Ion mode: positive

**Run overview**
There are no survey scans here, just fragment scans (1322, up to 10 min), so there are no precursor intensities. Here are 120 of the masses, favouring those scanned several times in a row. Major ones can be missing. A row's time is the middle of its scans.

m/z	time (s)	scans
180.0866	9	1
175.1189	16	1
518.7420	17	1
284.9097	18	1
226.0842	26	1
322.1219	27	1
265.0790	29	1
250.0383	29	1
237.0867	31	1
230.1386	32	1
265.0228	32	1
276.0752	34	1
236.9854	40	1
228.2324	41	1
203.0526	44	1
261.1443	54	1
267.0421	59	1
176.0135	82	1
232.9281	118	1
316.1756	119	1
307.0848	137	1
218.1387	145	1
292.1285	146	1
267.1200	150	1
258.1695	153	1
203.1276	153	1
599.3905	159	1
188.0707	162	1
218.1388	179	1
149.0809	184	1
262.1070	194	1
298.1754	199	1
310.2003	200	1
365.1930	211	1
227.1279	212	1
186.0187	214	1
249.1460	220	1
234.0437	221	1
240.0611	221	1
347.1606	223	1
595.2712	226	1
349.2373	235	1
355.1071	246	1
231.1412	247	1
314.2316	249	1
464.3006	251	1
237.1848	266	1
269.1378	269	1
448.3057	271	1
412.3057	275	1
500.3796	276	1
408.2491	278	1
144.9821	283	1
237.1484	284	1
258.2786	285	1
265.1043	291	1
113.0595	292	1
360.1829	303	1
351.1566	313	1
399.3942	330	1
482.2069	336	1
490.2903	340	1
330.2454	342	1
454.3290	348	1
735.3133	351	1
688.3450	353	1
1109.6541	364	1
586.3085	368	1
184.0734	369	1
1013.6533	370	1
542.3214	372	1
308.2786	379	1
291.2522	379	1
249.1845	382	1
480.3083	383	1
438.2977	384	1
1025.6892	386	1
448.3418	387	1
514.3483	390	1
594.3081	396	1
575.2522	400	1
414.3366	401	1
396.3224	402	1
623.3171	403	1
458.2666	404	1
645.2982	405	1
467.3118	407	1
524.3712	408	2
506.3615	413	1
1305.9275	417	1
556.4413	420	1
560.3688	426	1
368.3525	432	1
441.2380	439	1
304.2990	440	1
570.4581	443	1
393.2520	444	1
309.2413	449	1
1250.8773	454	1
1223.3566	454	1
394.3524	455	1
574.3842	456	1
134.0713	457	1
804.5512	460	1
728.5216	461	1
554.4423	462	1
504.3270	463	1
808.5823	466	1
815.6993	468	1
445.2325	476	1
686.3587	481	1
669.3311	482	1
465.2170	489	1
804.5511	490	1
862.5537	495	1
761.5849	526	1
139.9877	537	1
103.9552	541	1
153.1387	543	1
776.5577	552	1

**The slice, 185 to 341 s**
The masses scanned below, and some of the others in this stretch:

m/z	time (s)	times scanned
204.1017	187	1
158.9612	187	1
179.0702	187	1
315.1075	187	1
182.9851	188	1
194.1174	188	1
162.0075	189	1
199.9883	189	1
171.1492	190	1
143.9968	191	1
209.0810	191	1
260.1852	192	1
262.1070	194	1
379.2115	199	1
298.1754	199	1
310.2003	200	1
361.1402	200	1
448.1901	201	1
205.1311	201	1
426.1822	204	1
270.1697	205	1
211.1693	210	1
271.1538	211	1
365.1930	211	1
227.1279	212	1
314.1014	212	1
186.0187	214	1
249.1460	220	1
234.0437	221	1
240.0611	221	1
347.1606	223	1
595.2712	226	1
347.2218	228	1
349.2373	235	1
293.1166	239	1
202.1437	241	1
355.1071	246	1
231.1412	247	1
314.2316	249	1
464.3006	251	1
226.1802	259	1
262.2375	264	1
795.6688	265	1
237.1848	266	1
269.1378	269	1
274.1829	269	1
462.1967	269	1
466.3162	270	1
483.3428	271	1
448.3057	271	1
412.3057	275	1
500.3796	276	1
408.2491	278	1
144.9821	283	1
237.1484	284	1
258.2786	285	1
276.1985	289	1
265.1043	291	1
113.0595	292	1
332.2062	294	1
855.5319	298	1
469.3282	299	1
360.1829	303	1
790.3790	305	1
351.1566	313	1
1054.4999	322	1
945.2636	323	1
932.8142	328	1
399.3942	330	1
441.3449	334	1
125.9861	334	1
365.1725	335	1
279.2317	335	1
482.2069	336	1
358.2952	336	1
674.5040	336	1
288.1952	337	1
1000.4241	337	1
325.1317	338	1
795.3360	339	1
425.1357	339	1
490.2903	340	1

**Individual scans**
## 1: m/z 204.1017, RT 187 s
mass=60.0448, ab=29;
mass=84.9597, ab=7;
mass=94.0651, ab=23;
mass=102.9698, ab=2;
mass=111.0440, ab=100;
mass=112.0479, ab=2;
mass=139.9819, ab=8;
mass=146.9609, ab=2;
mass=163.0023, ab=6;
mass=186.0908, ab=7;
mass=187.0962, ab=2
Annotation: Ion formula C12H14NO2+; adduct and structure open. Estimated probability 1.00.
Peak formulas, by exact mass:
m/z 60.0448 C2H6NO+
m/z 94.0651 C6H8N+
m/z 111.0440 C6H7O2+ (C6H7N lost)
m/z 186.0908 C12H12NO+ (H2O lost)

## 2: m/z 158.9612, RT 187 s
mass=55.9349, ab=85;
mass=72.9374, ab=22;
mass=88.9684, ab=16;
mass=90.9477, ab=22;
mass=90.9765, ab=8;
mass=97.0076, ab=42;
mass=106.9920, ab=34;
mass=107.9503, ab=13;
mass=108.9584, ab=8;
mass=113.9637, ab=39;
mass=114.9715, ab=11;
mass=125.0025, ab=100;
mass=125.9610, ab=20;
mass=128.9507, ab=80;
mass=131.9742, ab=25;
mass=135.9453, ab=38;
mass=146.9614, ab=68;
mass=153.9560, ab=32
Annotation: Reads as inorganic or metal-containing ion. Estimated probability 0.80.

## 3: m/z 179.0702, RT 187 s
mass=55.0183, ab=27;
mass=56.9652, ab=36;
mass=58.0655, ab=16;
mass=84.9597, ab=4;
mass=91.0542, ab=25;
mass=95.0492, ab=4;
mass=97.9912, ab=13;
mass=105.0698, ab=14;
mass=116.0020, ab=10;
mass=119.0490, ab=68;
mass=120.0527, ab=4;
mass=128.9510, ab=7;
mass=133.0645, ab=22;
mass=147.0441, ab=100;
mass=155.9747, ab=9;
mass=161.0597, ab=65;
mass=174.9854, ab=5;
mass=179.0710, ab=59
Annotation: Likely Coniferyl aldehyde, COc1cc(C=CC=O)ccc1O or a close isomer (C10H10O3, [M+H]+). Estimated probability 0.76. Likely class: Phenols.
Peak formulas, by exact mass:
m/z 55.0183 C3H3O+
m/z 91.0542 C7H7+ (C3H4O3 lost)
m/z 105.0698 C8H9+ (C2H2O3 lost)
m/z 119.0490 C8H7O+ (C2H4O2 lost)
m/z 133.0645 C9H9O+ (CH2O2 lost)
m/z 147.0441 C9H7O2+ (CH4O lost)
m/z 161.0597 C10H9O2+ (H2O lost)
m/z 179.0710 C10H11O3+ (precursor)
Ranked candidates for C10H10O3 [M+H]+:
Coniferyl aldehyde, COc1cc(C=CC=O)ccc1O, p=0.48
3-(3-hydroxy-4-methoxyphenyl)prop-2-enal, COc1ccc(C=CC=O)cc1O, p=0.07
3-(2-hydroxy-3-methoxyphenyl)prop-2-enal, COc1cccc(C=CC=O)c1O, p=0.04
not listed, p=0.41

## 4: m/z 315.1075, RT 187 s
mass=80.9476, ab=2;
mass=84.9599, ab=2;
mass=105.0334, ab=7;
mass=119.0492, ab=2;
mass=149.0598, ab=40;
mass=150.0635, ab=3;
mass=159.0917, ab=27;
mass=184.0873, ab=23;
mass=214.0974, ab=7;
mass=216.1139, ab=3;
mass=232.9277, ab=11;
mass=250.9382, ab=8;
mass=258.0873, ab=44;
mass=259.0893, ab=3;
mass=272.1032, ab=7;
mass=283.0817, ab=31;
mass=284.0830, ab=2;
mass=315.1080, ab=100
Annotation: Likely formula C15H14N4O4 ([M+H]+, ion C15H15N4O4+). A better scan would help confirm this. Estimated probability 0.74.
Peak formulas, by exact mass:
m/z 105.0334 C7H5O+
m/z 119.0492 C8H7O+
m/z 149.0598 C9H9O2+
m/z 159.0917 C10H11N2+
m/z 184.0873 C11H10N3+
m/z 214.0974 C12H12N3O+
m/z 216.1139 C12H14N3O+ (C3HNO3 lost)
m/z 258.0873 C13H12N3O3+ (C2H3NO lost)
m/z 272.1032 C14H14N3O3+ (HNCO lost)
m/z 283.0817 C14H11N4O3+ (CH4O lost)
m/z 315.1080 C15H15N4O4+ (precursor)

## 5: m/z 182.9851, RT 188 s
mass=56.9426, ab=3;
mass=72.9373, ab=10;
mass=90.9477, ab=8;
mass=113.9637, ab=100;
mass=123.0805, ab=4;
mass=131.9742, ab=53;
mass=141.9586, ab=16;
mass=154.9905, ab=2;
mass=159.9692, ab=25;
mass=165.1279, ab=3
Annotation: Reads as inorganic or metal-containing ion. Estimated probability 0.80.

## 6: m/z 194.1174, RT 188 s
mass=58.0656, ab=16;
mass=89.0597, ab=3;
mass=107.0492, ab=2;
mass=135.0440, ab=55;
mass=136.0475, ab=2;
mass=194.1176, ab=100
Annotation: [M]+ of C11H16NO2; best candidate, uncertain: (4-carboxyphenyl)methyl-trimethylazanium, C[N+](C)(C)Cc1ccc(C(=O)O)cc1. Estimated probability 0.58.
Peak formulas, by exact mass:
m/z 58.0656 C3H8N+
m/z 107.0492 C7H7O+ (C4H9NO lost)
m/z 135.0440 C8H7O2+ (C3H9N lost)
m/z 194.1176 C11H16NO2+ (precursor)
Ranked candidates for C11H16NO2 [M]+:
(4-carboxyphenyl)methyl-trimethylazanium, C[N+](C)(C)Cc1ccc(C(=O)O)cc1, p=0.58
(3-carboxyphenyl)methyl-trimethylazanium, C[N+](C)(C)Cc1cccc(C(=O)O)c1, p=0.06
not listed, p=0.36

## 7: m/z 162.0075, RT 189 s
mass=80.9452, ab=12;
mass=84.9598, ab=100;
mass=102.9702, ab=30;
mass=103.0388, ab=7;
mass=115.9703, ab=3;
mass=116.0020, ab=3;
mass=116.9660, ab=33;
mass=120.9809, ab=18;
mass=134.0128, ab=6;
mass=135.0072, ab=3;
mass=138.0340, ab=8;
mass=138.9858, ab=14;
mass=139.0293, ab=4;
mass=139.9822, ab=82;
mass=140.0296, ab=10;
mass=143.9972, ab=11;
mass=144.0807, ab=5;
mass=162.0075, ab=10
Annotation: Reads as inorganic or metal-containing ion. Estimated probability 0.80.

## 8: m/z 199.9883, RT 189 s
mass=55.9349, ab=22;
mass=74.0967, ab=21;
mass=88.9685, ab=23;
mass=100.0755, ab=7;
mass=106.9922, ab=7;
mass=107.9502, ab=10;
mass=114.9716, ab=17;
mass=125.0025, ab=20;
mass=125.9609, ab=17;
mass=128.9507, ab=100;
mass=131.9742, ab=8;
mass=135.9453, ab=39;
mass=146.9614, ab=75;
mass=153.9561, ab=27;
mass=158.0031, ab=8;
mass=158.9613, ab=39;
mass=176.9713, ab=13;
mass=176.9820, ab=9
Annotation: Reads as inorganic or metal-containing ion. Estimated probability 0.80.

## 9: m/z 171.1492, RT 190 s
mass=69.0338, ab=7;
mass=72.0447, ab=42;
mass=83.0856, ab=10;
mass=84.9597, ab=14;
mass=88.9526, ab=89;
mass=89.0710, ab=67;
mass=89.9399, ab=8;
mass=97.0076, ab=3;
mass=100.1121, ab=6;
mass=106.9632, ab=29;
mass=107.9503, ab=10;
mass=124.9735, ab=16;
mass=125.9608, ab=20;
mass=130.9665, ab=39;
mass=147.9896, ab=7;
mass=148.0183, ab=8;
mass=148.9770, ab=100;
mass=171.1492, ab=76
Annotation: Likely formula C9H18N2O ([M+H]+, ion C9H19N2O+). Much of the strong signal is not assigned to this ion.

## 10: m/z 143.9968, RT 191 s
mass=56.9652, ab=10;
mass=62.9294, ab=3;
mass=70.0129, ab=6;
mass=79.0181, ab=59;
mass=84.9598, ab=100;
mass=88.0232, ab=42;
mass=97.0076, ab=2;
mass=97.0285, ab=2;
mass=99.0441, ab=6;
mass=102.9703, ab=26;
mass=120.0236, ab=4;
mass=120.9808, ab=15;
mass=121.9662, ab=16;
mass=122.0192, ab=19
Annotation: Reads as inorganic or metal-containing ion. A better scan would help confirm this. Estimated probability 0.78.

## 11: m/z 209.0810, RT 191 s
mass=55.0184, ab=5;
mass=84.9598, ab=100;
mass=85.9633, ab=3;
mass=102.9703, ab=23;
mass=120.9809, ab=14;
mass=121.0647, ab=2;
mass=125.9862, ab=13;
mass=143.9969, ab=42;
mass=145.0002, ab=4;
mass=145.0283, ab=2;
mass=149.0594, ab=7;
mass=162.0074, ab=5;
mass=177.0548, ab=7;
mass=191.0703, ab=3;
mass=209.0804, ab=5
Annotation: Best ion formula, uncertain: C11H13O4+. This spectrum alone may not be enough to confirm it. Much of the strong signal is not assigned to this ion.

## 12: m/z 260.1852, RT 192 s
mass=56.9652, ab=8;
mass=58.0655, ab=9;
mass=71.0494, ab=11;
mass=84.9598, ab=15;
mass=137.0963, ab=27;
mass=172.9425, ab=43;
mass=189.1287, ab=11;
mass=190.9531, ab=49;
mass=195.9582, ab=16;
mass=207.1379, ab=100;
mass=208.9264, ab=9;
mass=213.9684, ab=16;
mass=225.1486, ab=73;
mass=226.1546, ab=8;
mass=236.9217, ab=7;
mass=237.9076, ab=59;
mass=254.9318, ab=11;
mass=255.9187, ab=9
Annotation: Likely formula C13H22O4 ([M+NH4]+, ion C13H26NO4+).

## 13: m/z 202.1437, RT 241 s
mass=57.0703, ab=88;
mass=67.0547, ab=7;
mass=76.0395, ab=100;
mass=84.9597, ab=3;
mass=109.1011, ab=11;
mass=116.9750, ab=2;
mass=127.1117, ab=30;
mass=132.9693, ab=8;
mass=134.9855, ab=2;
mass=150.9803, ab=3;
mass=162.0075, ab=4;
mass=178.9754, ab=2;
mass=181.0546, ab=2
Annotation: Capryloylglycine, C10H19NO3, [M+H]+, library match (level 2). SMILES C(CCCC)CCC(O)=NCC(=O)O. (Organic acids and derivatives / Carboxylic acids and derivatives).
Peak formulas, by exact mass:
m/z 57.0703 C4H9+ (*CCCC)
m/z 67.0547 C5H7+
m/z 76.0395 C2H6NO2+
m/z 109.1011 C8H13+ (C2H7NO3 lost)
m/z 127.1117 C8H15O+ (C2H5NO2 lost)

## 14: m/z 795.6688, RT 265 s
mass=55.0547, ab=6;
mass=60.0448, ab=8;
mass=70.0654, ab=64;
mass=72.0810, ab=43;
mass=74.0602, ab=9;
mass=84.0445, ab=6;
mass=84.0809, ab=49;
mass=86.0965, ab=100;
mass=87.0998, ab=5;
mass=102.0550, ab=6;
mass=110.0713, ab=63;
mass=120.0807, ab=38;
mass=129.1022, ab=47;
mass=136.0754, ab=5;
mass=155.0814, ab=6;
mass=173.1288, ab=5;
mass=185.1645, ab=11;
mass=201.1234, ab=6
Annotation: Small ions: 173.1288 C8H17N2O2+, 155.0814 C7H11N2O2+, 136.0754 C8H10NO+, 129.1022 C6H13N2O+, 120.0807 C8H10N+, 110.0713 C5H8N3+, 102.0550 C4H8NO2+, 86.0965 C5H12N+, 84.0809 C5H10N+, 84.0445 C4H6NO+, 74.0602 C3H8NO+, 72.0810 C4H10N+, 70.0654 C4H8N+, 60.0448 C2H6NO+, 55.0547 C4H7+. Commonly read as 120.0807 (phenylalanine immonium), 110.0713 (histidine immonium), 86.0965 (leucine or isoleucine immonium), though other structures fit. Formula: undetermined. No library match.

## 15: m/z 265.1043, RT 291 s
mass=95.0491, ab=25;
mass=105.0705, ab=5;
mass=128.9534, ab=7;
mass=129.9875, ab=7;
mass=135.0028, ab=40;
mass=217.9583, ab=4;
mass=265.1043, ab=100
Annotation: Best ion formula, uncertain: C12H18NaO5+. This ion alone may not settle the call.

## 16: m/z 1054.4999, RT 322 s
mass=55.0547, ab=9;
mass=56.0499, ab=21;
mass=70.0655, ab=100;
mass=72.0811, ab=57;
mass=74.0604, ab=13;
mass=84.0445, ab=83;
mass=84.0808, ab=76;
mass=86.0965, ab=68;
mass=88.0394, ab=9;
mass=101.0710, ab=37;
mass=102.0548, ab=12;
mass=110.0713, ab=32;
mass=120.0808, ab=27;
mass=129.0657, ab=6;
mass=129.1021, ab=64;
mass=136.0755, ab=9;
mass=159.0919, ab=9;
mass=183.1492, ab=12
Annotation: Small ions: 159.0919 C10H11N2+, 136.0755 C8H10NO+, 129.1021 C6H13N2O+, 129.0657 C5H9N2O2+, 120.0808 C8H10N+, 110.0713 C5H8N3+, 102.0548 C4H8NO2+, 101.0710 C4H9N2O+, 88.0394 C3H6NO2+, 86.0965 C5H12N+, 84.0808 C5H10N+, 84.0445 C4H6NO+, 74.0604 C3H8NO+, 72.0811 C4H10N+, 70.0655 C4H8N+, 56.0499 C3H6N+, 55.0547 C4H7+. Commonly read as 120.0808 (phenylalanine immonium), 110.0713 (histidine immonium), 86.0965 (leucine or isoleucine immonium), though other structures fit. Formula: undetermined. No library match.

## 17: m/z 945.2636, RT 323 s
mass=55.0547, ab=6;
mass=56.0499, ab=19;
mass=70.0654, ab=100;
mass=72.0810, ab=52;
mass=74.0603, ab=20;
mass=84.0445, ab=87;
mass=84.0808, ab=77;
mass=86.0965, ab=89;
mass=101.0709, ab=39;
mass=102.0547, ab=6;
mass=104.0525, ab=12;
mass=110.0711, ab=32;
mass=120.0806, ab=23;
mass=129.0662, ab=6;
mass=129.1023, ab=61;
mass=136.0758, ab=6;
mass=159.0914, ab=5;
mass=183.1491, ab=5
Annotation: Small ions: 159.0914 C10H11N2+, 136.0758 C8H10NO+, 129.1023 C6H13N2O+, 129.0662 C5H9N2O2+, 120.0806 C8H10N+, 110.0711 C5H8N3+, 102.0547 C4H8NO2+, 101.0709 C4H9N2O+, 86.0965 C5H12N+, 84.0808 C5H10N+, 84.0445 C4H6NO+, 74.0603 C3H8NO+, 72.0810 C4H10N+, 70.0654 C4H8N+, 56.0499 C3H6N+, 55.0547 C4H7+. Commonly read as 120.0806 (phenylalanine immonium), 110.0711 (histidine immonium), 86.0965 (leucine or isoleucine immonium), though other structures fit. Formula: undetermined. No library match.

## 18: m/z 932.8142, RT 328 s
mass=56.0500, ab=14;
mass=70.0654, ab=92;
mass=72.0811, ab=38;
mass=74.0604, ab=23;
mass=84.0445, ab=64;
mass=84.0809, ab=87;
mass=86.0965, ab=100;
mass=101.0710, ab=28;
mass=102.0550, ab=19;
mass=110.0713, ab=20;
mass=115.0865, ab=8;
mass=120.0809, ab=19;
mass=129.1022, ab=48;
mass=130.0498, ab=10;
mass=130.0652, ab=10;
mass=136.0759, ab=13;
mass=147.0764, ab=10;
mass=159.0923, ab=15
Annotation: Small ions: 159.0923 C10H11N2+, 147.0764 C5H11N2O3+, 136.0759 C8H10NO+, 130.0652 C9H8N+, 130.0498 C5H8NO3+, 129.1022 C6H13N2O+, 120.0809 C8H10N+, 115.0865 C5H11N2O+, 110.0713 C5H8N3+, 102.0550 C4H8NO2+, 101.0710 C4H9N2O+, 86.0965 C5H12N+, 84.0809 C5H10N+, 84.0445 C4H6NO+, 74.0604 C3H8NO+, 72.0811 C4H10N+, 70.0654 C4H8N+, 56.0500 C3H6N+. Commonly read as 120.0809 (phenylalanine immonium), 110.0713 (histidine immonium), 86.0965 (leucine or isoleucine immonium), though other structures fit. Formula: undetermined. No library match.

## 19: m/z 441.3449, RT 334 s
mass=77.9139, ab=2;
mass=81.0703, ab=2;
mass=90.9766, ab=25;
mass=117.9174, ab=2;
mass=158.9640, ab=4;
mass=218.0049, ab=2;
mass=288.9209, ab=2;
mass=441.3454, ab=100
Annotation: Best ion formula, uncertain: C26H46N2NaO2+. This ion alone may not settle the call.

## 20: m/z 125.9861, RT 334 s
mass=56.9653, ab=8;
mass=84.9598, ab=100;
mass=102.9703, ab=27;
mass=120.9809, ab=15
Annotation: Probably not a sample metabolite as such: calcium adduct ion, CaC3H4NO2+. Estimated probability 0.65.

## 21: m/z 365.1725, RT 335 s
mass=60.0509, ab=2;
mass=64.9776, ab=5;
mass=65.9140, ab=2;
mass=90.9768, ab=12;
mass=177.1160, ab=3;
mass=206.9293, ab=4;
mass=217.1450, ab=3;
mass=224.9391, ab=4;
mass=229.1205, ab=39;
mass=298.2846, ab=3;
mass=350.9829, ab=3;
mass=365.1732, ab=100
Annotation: Best ion formula, uncertain: C21H26NaO4+. A better scan would help confirm this. Estimated probability 0.70.
Peak formulas, by exact mass:
m/z 229.1205 C13H18NaO2+
m/z 365.1732 C21H26NaO4+ (precursor)

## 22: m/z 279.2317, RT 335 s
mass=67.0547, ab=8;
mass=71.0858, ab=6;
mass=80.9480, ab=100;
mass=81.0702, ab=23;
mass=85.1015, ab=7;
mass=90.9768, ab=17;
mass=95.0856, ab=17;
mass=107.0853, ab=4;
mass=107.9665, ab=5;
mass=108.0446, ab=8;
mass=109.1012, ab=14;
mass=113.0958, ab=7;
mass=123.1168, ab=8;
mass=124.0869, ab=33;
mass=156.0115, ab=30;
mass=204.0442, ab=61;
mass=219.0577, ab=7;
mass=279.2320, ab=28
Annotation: Best ion formula, uncertain: C18H31O2+.

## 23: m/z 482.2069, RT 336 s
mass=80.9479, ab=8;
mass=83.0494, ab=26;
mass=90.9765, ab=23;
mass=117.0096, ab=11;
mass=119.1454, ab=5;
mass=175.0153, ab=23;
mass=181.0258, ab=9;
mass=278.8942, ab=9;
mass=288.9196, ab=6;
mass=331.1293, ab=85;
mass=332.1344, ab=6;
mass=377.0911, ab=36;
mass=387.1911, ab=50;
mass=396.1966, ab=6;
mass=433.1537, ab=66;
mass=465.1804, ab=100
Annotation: Best ion formula, uncertain: C20H38NO8P2+. Estimated probability 0.72.
Peak formulas, by exact mass:
m/z 83.0494 C5H7O+
m/z 175.0153 C6H8O4P+
m/z 181.0258 C5H10O5P+
m/z 433.1537 C19H31O7P2+
m/z 465.1804 C20H35O8P2+ (NH3 lost)

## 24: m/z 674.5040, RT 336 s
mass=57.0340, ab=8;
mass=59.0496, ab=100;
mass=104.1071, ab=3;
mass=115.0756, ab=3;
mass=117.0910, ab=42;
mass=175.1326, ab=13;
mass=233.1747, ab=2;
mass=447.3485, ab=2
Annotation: [M+NH4]+ of C33H68O12, probably PPG (11), CC(O)COC(C)COC(C)COC(C)COC(C)COC(C)COC(C)COC(C)COC(C)COC(C)COC(C)CO. Estimated probability 0.83. Likely class: Organooxygen compounds.
Peak formulas, by exact mass:
m/z 57.0340 C3H5O+
m/z 59.0496 C3H7O+
m/z 117.0910 C6H13O2+
m/z 175.1326 C9H19O3+
Ranked candidates for C33H68O12 [M+NH4]+:
PPG (11), CC(O)COC(C)COC(C)COC(C)COC(C)COC(C)COC(C)COC(C)COC(C)COC(C)COC(C)CO, p=0.83
not listed, p=0.17

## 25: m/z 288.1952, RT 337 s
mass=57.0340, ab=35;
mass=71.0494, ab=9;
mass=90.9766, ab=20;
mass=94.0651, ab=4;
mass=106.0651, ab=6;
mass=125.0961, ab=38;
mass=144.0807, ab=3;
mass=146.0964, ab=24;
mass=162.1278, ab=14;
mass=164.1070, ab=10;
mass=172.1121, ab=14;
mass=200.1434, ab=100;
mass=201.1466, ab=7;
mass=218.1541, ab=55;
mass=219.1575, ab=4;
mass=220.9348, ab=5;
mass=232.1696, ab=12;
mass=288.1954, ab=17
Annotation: Best ion formula, uncertain: C18H26NO2+. A better scan would help confirm this. Estimated probability 0.77.
Peak formulas, by exact mass:
m/z 57.0340 C3H5O+
m/z 71.0494 C4H7O+
m/z 94.0651 C6H8N+
m/z 106.0651 C7H8N+
m/z 125.0961 C8H13O+
m/z 146.0964 C10H12N+
m/z 162.1278 C11H16N+
m/z 164.1070 C10H14NO+
m/z 172.1121 C12H14N+
m/z 200.1434 C14H18N+ (C4H8O2 lost)
m/z 218.1541 C14H20NO+ (C4H6O lost)
m/z 232.1696 C15H22NO+ (C3H4O lost)
m/z 288.1954 C18H26NO2+ (precursor)

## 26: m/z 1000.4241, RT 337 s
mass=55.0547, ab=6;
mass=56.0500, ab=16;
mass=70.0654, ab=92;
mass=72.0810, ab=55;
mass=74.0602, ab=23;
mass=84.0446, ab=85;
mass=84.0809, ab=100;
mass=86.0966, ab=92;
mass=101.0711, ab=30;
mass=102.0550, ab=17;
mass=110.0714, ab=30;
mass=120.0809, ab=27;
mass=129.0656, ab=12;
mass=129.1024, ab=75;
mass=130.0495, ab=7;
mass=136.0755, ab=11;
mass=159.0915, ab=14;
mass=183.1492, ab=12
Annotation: Small ions: 159.0915 C10H11N2+, 136.0755 C8H10NO+, 130.0495 C5H8NO3+, 129.1024 C6H13N2O+, 129.0656 C5H9N2O2+, 120.0809 C8H10N+, 110.0714 C5H8N3+, 102.0550 C4H8NO2+, 101.0711 C4H9N2O+, 86.0966 C5H12N+, 84.0809 C5H10N+, 84.0446 C4H6NO+, 74.0602 C3H8NO+, 72.0810 C4H10N+, 70.0654 C4H8N+, 56.0500 C3H6N+, 55.0547 C4H7+. Commonly read as 120.0809 (phenylalanine immonium), 110.0714 (histidine immonium), 86.0966 (leucine or isoleucine immonium), though other structures fit. Formula: undetermined. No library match.

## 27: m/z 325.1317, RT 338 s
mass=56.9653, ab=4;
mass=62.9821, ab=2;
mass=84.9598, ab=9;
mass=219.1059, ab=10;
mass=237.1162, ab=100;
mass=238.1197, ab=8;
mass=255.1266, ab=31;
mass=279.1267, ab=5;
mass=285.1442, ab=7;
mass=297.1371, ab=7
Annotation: Probably not a sample metabolite as such: calcium adduct ion, CaC15H25O5+. Estimated probability 0.61.

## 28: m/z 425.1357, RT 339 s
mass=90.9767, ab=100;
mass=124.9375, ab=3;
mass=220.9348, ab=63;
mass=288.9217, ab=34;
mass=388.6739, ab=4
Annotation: Best ion formula, uncertain: C22H26KO6+. This ion alone may not settle the call. Much of the strong signal is not assigned to this ion.

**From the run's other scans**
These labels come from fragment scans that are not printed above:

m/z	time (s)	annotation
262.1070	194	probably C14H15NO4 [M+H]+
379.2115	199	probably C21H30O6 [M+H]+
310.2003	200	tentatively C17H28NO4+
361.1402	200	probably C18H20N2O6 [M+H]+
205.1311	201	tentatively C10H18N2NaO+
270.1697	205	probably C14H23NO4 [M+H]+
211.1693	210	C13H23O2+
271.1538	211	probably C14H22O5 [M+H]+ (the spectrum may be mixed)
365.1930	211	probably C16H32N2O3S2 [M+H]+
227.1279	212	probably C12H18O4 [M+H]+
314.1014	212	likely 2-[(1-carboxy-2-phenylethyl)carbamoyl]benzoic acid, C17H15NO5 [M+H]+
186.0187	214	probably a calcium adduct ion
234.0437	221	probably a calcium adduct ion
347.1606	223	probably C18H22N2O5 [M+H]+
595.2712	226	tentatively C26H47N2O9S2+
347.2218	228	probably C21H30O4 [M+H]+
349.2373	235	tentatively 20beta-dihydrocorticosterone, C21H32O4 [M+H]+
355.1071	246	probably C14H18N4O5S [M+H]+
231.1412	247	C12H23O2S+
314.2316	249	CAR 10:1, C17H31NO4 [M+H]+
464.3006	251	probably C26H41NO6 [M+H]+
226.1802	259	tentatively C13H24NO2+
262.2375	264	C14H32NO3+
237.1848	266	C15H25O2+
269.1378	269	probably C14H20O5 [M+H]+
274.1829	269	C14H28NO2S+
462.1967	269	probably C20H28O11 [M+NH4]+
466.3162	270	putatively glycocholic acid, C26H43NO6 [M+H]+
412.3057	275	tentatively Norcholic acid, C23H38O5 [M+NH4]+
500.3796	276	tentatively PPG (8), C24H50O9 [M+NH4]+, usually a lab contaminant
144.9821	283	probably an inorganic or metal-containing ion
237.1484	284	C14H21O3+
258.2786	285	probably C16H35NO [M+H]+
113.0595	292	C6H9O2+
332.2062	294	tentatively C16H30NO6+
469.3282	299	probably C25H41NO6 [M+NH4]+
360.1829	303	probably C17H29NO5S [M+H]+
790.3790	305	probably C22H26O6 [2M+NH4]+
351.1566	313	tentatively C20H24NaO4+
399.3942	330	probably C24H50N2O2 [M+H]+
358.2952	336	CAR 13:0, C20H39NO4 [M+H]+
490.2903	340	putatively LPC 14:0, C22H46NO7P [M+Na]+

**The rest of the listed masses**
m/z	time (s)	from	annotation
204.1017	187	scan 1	C12H14NO2+
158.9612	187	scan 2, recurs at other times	probably an inorganic or metal-containing ion (perhaps background, or a peak's tail)
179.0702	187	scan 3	likely Coniferyl aldehyde or an isomer, C10H10O3 [M+H]+
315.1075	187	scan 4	probably C15H14N4O4 [M+H]+
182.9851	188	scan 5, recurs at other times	probably an inorganic or metal-containing ion (perhaps background, or a peak's tail)
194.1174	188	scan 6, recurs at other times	tentatively (4-carboxyphenyl)methyl-trimethylazanium, C11H16NO2 [M]+, usually a lab contaminant (perhaps background, or a peak's tail)
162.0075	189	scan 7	probably an inorganic or metal-containing ion
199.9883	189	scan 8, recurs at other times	probably an inorganic or metal-containing ion (perhaps background, or a peak's tail)
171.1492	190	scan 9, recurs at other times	probably C9H18N2O [M+H]+ (the spectrum may be mixed) (perhaps background, or a peak's tail)
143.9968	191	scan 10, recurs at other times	probably an inorganic or metal-containing ion (perhaps background, or a peak's tail)
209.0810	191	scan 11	tentatively C11H13O4+ (the spectrum may be mixed)
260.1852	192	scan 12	probably C13H22O4 [M+NH4]+
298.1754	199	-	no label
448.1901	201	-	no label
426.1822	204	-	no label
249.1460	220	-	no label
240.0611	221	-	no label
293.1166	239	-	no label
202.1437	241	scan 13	putatively Capryloylglycine, C10H19NO3 [M+H]+
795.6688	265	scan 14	no label
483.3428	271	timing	probably [M+NH4]+ of the molecule that gives 466.3162 (putatively glycocholic acid)
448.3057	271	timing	probably [M+H-H2O]+ of the molecule that gives 466.3162 (putatively glycocholic acid)
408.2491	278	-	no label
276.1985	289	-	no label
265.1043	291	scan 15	tentatively C12H18NaO5+
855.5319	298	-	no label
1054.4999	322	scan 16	no label
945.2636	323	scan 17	no label
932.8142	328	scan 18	no label
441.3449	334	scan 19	tentatively C26H46N2NaO2+
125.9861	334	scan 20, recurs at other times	probably a calcium adduct ion (perhaps background, or a peak's tail)
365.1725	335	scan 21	tentatively C21H26NaO4+
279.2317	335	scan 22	tentatively C18H31O2+
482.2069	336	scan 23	tentatively C20H38NO8P2+
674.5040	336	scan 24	likely PPG (11), C33H68O12 [M+NH4]+, usually a lab contaminant
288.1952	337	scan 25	tentatively C18H26NO2+
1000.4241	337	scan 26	no label
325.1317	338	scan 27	probably a calcium adduct ion
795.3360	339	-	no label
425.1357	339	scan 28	tentatively C22H26KO6+ (the spectrum may be mixed)

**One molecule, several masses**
- At 270 s, 3 masses probably come from one molecule, putatively glycocholic acid (C26H43NO6): 466.3162 [M+H]+, 483.3428 [M+NH4]+ and 448.3057 [M+H-H2O]+.